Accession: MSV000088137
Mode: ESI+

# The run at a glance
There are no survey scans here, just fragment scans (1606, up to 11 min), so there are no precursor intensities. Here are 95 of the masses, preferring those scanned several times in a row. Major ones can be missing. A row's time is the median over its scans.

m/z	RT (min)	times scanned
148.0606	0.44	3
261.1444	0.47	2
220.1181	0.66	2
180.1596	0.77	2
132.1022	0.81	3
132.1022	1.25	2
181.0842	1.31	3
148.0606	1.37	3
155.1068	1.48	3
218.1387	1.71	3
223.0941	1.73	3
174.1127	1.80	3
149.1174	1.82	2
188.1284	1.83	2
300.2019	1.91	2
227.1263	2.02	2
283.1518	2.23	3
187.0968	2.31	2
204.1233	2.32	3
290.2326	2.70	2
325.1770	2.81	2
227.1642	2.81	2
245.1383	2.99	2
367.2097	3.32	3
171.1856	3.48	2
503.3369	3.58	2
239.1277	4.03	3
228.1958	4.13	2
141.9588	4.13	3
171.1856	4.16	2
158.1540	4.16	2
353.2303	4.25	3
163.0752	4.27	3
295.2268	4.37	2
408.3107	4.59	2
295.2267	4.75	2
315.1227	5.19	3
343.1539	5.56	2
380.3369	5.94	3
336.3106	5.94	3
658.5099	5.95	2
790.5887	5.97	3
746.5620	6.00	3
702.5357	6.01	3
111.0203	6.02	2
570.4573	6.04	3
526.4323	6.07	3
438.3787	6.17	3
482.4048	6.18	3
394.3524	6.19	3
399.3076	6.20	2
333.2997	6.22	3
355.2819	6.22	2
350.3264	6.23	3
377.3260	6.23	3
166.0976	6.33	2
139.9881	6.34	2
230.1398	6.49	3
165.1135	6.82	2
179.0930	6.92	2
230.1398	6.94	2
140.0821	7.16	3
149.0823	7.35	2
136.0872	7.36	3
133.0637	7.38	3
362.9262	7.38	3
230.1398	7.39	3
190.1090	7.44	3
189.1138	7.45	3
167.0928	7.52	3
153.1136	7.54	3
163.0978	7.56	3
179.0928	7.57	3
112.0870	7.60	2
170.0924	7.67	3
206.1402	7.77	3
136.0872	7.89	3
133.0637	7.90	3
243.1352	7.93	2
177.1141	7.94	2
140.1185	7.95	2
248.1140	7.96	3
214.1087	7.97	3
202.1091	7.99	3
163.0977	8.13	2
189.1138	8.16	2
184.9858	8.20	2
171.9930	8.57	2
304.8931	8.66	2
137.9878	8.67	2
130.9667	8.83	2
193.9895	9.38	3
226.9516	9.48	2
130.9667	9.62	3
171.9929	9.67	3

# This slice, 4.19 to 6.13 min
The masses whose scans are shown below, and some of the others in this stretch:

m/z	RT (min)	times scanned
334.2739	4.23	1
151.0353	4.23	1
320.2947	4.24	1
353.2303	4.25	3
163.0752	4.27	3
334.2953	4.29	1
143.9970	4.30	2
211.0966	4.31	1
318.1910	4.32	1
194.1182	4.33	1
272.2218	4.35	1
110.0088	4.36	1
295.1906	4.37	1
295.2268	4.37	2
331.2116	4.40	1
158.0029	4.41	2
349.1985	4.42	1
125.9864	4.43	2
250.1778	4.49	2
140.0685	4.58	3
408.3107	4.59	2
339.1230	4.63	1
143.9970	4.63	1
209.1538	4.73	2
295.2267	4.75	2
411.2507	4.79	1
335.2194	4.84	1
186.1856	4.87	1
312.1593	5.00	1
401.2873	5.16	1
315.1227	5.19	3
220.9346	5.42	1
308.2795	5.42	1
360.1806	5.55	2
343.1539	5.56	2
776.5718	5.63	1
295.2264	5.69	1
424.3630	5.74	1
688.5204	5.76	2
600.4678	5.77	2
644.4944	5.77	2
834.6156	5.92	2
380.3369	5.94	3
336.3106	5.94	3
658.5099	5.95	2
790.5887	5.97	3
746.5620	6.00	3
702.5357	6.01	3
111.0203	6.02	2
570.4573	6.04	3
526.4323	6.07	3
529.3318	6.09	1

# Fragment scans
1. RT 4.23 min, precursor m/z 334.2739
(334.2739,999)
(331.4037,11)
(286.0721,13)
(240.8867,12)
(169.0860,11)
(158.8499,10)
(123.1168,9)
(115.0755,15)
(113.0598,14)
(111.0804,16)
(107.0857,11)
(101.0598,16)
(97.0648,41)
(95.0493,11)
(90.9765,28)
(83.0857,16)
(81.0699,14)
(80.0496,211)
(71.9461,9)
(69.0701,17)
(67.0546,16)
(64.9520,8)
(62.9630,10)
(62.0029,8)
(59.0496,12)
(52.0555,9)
[M]+ of C21H36NO2; a weak lead is 16-pyridin-1-ium-1-ylhexadecanoic acid, O=C(O)CCCCCCCCCCCCCCC[n+]1ccccc1 or something close to it. Confidence 0.65.
Peak assignments:
  59.0496 = C3H7O+
  67.0546 = C5H7+
  69.0701 = C5H9+
  80.0496 = C5H6N+
  81.0699 = C6H9+
  83.0857 = C6H11+
  95.0493 = C6H7O+
  97.0648 = C6H9O+
  101.0598 = C5H9O2+
  107.0857 = C8H11+
  111.0804 = C7H11O+
  113.0598 = C6H9O2+
  115.0755 = C6H11O2+
  123.1168 = C9H15+
  334.2739 = C21H36NO2+ (precursor)

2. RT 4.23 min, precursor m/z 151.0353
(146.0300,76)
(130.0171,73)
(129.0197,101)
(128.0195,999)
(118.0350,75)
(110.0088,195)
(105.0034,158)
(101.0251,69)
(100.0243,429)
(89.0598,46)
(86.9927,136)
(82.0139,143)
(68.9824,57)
Reads as magnesium adduct ion (MgC5H7N2O2+). Confidence 0.79.

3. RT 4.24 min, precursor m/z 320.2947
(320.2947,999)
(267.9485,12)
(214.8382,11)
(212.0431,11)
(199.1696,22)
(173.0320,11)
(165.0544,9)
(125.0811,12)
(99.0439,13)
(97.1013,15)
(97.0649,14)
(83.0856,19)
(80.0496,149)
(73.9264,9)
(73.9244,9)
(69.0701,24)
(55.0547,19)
Ion formula probably C21H38NO+. A better scan would help confirm this. Confidence 0.77.
Possible structures (probability):
  1-pyridin-1-ium-1-ylhexadecan-3-ol, CCCCCCCCCCCCCC(O)CC[n+]1ccccc1 as [M]+, p=12%
  CCCCCCC=CC=CCCCCCCCC1=NCC(C)O1 as [M+H]+, p=3%
  none of these, p=85%
Peak assignments:
  55.0547 = C4H7+
  69.0701 = C5H9+
  80.0496 = C5H6N+
  83.0856 = C6H11+
  97.0649 = C6H9O+
  97.1013 = C7H13+
  320.2947 = C21H38NO+ (precursor)

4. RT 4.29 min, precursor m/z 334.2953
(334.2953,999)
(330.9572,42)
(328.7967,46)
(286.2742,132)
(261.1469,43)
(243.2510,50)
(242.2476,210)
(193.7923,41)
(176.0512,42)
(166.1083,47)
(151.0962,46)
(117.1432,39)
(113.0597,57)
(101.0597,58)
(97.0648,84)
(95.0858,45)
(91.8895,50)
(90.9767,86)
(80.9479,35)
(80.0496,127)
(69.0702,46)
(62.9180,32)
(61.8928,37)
Ion formula probably C18H40NO4+. Confidence 0.76.
Peak assignments:
  69.0702 = C5H9+
  80.0496 = C5H6N+
  95.0858 = C7H11+
  97.0648 = C6H9O+
  101.0597 = C5H9O2+
  113.0597 = C6H9O2+
  151.0962 = C6H15O4+
  166.1083 = C6H16NO4+
  242.2476 = C15H32NO+ (loss of C3H8O3)
  286.2742 = C17H36NO2+ (loss of CH4O2)
  334.2953 = C18H40NO4+ (precursor)

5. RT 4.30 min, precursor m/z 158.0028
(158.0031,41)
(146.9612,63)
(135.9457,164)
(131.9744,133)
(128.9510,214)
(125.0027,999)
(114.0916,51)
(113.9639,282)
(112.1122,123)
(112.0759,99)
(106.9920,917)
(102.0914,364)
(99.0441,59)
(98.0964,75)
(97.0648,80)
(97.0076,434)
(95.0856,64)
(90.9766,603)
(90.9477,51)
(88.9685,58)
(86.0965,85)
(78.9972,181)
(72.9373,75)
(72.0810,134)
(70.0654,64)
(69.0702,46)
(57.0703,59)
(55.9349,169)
Not annotated.

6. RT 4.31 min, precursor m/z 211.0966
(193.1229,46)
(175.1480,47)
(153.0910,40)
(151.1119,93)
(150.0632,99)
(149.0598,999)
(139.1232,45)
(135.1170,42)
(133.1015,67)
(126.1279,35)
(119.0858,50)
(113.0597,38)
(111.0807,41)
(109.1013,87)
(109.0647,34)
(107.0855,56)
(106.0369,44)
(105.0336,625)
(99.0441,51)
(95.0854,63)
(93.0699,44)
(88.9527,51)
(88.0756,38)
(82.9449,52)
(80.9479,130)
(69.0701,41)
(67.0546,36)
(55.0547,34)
[M+H]+ of C11H14O4; a weak lead is 2-(2-Hydroxyethoxy)ethyl benzoate, O=C(OCCOCCO)c1ccccc1 or something close to it. Confidence 0.52. Likely class: Benzene and substituted derivatives.
Possible structures for C11H14O4 [M+H]+ (probability):
  2-(2-Hydroxyethoxy)ethyl benzoate, O=C(OCCOCCO)c1ccccc1, p=50%
  none of these, p=50%
Peak assignments:
  69.0701 = C5H9+
  93.0699 = C7H9+
  95.0854 = C7H11+
  99.0441 = C5H7O2+
  105.0336 = C7H5O+
  107.0855 = C8H11+
  109.1013 = C8H13+
  111.0807 = C7H11O+
  119.0858 = C9H11+ (loss of C2H4O4)
  133.1015 = C10H13+ (loss of CH2O4)
  149.0598 = C9H9O2+ (loss of C2H6O2)

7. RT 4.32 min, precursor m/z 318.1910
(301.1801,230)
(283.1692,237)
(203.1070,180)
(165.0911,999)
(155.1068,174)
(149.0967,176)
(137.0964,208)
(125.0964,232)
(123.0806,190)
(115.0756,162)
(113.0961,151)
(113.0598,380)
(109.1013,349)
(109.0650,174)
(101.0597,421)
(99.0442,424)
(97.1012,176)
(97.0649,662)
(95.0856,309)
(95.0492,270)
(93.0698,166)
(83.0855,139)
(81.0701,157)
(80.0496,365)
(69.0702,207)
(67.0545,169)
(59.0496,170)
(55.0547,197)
Ion formula probably C15H28NO6+. Confidence 0.83.
Peak assignments:
  55.0547 = C4H7+
  59.0496 = C3H7O+
  67.0545 = C5H7+
  69.0702 = C5H9+
  80.0496 = C5H6N+
  81.0701 = C6H9+
  83.0855 = C6H11+
  93.0698 = C7H9+
  95.0492 = C6H7O+
  95.0856 = C7H11+
  97.0649 = C6H9O+
  97.1012 = C7H13+
  99.0442 = C5H7O2+
  101.0597 = C5H9O2+
  109.0650 = C7H9O+
  109.1013 = C8H13+
  113.0598 = C6H9O2+
  113.0961 = C7H13O+
  115.0756 = C6H11O2+
  123.0806 = C8H11O+
  125.0964 = C8H13O+
  137.0964 = C9H13O+
  149.0967 = C10H13O+
  155.1068 = C9H15O2+
  165.0911 = C10H13O2+
  203.1070 = C13H15O2+

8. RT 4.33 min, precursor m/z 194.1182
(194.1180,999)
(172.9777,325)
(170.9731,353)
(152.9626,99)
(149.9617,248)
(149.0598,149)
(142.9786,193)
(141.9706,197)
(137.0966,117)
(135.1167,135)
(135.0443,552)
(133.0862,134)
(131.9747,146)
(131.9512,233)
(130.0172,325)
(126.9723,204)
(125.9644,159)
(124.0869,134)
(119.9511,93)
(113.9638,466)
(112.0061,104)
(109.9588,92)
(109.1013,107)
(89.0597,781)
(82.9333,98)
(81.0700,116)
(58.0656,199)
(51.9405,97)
The ion is C11H16NO2+. A better scan would help confirm this.

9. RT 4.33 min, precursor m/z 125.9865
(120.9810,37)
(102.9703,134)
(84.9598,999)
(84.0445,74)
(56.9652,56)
Reads as calcium adduct ion (CaC3H4NO2+). Confidence 0.65.

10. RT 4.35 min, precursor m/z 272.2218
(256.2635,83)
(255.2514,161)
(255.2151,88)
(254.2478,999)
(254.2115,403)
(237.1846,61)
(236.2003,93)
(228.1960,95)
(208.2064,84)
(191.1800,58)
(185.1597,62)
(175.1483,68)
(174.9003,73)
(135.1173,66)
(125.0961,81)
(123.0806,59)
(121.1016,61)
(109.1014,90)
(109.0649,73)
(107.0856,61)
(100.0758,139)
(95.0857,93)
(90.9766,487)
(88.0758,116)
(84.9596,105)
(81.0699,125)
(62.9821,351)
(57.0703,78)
The ion is C15H30NO3+. Some main peaks are unassigned, so the spectrum may be mixed.

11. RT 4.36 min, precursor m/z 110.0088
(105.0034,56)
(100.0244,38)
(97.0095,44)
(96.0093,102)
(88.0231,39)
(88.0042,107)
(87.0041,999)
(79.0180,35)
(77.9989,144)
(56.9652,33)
Reads as magnesium adduct ion (MgC3H4NO2+). Confidence 0.94.

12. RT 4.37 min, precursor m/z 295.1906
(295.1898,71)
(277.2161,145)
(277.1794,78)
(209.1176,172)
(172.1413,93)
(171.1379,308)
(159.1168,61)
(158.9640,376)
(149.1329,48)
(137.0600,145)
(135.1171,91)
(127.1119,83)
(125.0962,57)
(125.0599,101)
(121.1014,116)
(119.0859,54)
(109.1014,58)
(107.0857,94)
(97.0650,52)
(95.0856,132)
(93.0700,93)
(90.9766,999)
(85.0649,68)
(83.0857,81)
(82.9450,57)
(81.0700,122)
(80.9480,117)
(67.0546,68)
Ion formula probably C17H27O4+. Some main peaks are unassigned, so the spectrum may be mixed.

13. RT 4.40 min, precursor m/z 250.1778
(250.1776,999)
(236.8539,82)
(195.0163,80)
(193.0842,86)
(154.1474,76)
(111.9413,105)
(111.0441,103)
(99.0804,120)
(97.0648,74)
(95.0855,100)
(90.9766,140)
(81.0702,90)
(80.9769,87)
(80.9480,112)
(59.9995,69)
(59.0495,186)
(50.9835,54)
The ion is C13H25NNaO2+. This ion alone may not settle the call.

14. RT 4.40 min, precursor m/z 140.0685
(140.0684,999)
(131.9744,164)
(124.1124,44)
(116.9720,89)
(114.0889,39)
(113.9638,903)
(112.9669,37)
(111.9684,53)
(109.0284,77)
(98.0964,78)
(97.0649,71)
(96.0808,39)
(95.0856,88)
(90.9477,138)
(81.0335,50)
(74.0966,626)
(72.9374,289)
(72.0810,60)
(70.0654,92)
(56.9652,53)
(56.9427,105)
Low-mass fragments fit 72.0810 C4H10N+, 70.0654 C4H8N+.

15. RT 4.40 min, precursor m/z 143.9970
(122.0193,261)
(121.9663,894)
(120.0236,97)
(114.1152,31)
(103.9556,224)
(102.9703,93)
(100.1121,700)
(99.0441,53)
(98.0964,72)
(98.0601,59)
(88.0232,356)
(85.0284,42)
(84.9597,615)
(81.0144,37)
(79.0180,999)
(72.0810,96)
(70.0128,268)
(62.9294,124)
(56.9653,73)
Low-mass fragments fit 79.0180 C5H3O+.

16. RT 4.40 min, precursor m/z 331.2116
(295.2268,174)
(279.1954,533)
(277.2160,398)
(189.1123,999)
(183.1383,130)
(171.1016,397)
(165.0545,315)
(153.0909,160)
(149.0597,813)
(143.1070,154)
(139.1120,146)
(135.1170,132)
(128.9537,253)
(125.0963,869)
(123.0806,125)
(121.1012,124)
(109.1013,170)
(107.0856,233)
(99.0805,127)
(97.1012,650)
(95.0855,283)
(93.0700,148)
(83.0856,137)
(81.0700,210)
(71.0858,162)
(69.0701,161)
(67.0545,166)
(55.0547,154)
Ion C17H31O6+, likely [M+H]+ of C17H30O6; structure open. Confidence 0.71.
Peak assignments:
  55.0547 = C4H7+
  67.0545 = C5H7+
  69.0701 = C5H9+
  71.0858 = C5H11+
  81.0700 = C6H9+
  83.0856 = C6H11+
  93.0700 = C7H9+
  95.0855 = C7H11+
  97.1012 = C7H13+
  99.0805 = C6H11O+
  107.0856 = C8H11+
  109.1013 = C8H13+
  121.1012 = C9H13+
  123.0806 = C8H11O+
  125.0963 = C8H13O+
  135.1170 = C10H15+
  139.1120 = C9H15O+
  143.1070 = C8H15O2+
  149.0597 = C9H9O2+
  153.0909 = C9H13O2+
  165.0545 = C9H9O3+
  171.1016 = C9H15O3+
  183.1383 = C11H19O2+
  189.1123 = C9H17O4+

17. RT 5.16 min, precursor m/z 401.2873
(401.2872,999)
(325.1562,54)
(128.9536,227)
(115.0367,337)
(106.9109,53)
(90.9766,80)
Ion formula probably C20H42NaO6+. This ion alone may not settle the call.

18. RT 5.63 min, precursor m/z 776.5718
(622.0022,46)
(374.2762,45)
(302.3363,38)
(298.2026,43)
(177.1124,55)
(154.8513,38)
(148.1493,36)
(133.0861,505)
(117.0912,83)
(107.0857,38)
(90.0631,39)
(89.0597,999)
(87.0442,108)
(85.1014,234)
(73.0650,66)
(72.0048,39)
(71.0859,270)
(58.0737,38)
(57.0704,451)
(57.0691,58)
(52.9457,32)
Ion C38H82NO14+, likely [M+NH4]+ of C38H78O14; structure open. Confidence 0.89. Likely class: Organooxygen compounds.
Possible structures for C38H78O14 [M+NH4]+ (probability):
  CCCCCCCCCCCCOCCOCCOCCOCCOCCOCCOCCOCCOCCOCCOCCOCCOCCO, p=47%
  none of these, p=53%
Peak assignments:
  57.0691 = C4H9+
  57.0704 = C4H9+
  71.0859 = C5H11+
  73.0650 = C4H9O+
  85.1014 = C6H13+
  87.0442 = C4H7O2+
  89.0597 = C4H9O2+
  117.0912 = C6H13O2+
  133.0861 = C6H13O3+
  177.1124 = C8H17O4+

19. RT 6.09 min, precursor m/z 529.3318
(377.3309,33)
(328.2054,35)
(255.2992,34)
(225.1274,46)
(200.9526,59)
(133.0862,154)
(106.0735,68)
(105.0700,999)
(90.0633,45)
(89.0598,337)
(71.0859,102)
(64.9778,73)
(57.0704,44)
Low-mass fragments fit 133.0862 C6H13O3+, 105.0700 C8H9+, 89.0598 C4H9O2+, 71.0859 C5H11+. Possible markers: 133.0862 (polyethylene glycol unit), 89.0598 (polyethylene glycol unit).

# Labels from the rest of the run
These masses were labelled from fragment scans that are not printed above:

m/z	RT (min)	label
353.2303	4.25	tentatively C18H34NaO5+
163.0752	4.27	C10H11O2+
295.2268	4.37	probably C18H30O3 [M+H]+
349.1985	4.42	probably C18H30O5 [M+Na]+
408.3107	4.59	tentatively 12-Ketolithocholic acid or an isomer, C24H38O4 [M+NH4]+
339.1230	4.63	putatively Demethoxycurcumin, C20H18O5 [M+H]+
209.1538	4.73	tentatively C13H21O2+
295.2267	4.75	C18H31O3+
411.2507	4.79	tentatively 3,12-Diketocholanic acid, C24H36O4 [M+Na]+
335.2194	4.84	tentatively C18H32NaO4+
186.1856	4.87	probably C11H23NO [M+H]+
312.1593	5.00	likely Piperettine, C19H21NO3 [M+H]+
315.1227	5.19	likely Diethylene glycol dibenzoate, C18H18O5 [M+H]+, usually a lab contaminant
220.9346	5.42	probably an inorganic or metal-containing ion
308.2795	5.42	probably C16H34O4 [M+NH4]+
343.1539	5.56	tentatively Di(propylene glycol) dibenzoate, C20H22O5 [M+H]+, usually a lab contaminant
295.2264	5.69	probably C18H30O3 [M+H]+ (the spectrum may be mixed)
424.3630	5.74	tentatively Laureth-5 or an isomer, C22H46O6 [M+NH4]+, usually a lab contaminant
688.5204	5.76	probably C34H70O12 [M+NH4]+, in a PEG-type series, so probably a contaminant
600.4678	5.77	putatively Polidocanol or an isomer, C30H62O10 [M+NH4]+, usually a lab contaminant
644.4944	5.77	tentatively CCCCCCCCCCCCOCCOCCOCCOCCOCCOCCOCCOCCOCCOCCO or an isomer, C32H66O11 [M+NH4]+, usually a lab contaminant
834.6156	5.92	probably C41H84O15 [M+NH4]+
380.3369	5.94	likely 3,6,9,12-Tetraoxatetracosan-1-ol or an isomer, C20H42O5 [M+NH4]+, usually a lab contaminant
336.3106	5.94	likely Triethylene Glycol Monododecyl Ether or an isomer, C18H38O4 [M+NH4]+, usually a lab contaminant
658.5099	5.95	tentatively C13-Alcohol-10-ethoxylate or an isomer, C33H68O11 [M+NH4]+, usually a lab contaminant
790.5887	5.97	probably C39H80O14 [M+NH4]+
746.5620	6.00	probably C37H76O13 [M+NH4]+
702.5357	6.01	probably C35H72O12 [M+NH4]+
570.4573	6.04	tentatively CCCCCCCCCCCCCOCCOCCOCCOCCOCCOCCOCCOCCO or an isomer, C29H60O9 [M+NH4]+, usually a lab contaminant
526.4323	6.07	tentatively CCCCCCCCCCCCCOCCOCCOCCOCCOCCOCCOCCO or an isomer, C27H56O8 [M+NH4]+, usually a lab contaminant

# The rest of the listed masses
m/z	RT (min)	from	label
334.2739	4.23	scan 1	tentatively 16-pyridin-1-ium-1-ylhexadecanoic acid or an isomer, C21H36NO2 [M]+
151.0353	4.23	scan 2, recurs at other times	probably a magnesium adduct ion (perhaps background, or a peak's tail)
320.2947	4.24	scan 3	tentatively C21H38NO+
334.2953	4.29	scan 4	tentatively C18H40NO4+
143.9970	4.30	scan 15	not assigned
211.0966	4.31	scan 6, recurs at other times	tentatively 2-(2-Hydroxyethoxy)ethyl benzoate or an isomer, C11H14O4 [M+H]+, usually a lab contaminant (perhaps background, or a peak's tail)
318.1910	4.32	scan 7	tentatively C15H28NO6+
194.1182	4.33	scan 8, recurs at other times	probably C11H16NO2+ (perhaps background, or a peak's tail)
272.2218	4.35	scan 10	probably C15H30NO3+ (the spectrum may be mixed)
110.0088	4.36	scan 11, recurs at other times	probably a magnesium adduct ion (perhaps background, or a peak's tail)
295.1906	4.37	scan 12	tentatively C17H27O4+ (the spectrum may be mixed)
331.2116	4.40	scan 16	probably C17H30O6 [M+H]+
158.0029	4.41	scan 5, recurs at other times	not assigned (perhaps background, or a peak's tail)
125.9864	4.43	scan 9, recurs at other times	probably a calcium adduct ion (perhaps background, or a peak's tail)
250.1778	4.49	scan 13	probably C13H25NNaO2+
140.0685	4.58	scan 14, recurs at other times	not assigned (perhaps background, or a peak's tail)
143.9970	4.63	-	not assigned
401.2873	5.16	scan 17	tentatively C20H42NaO6+
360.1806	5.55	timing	probably [M+NH4]+ of the molecule that gives 343.1539 (tentatively Di(propylene glycol) dibenzoate), usually a lab contaminant
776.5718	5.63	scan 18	probably C38H78O14 [M+NH4]+, in a PEG-type series, so probably a contaminant
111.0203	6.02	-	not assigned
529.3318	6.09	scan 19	not assigned

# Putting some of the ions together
- At 5.56 min, 2 masses probably come from one molecule, tentatively Di(propylene glycol) dibenzoate (C20H22O5), usually a lab contaminant: 343.1539 [M+H]+ and 360.1806 [M+NH4]+.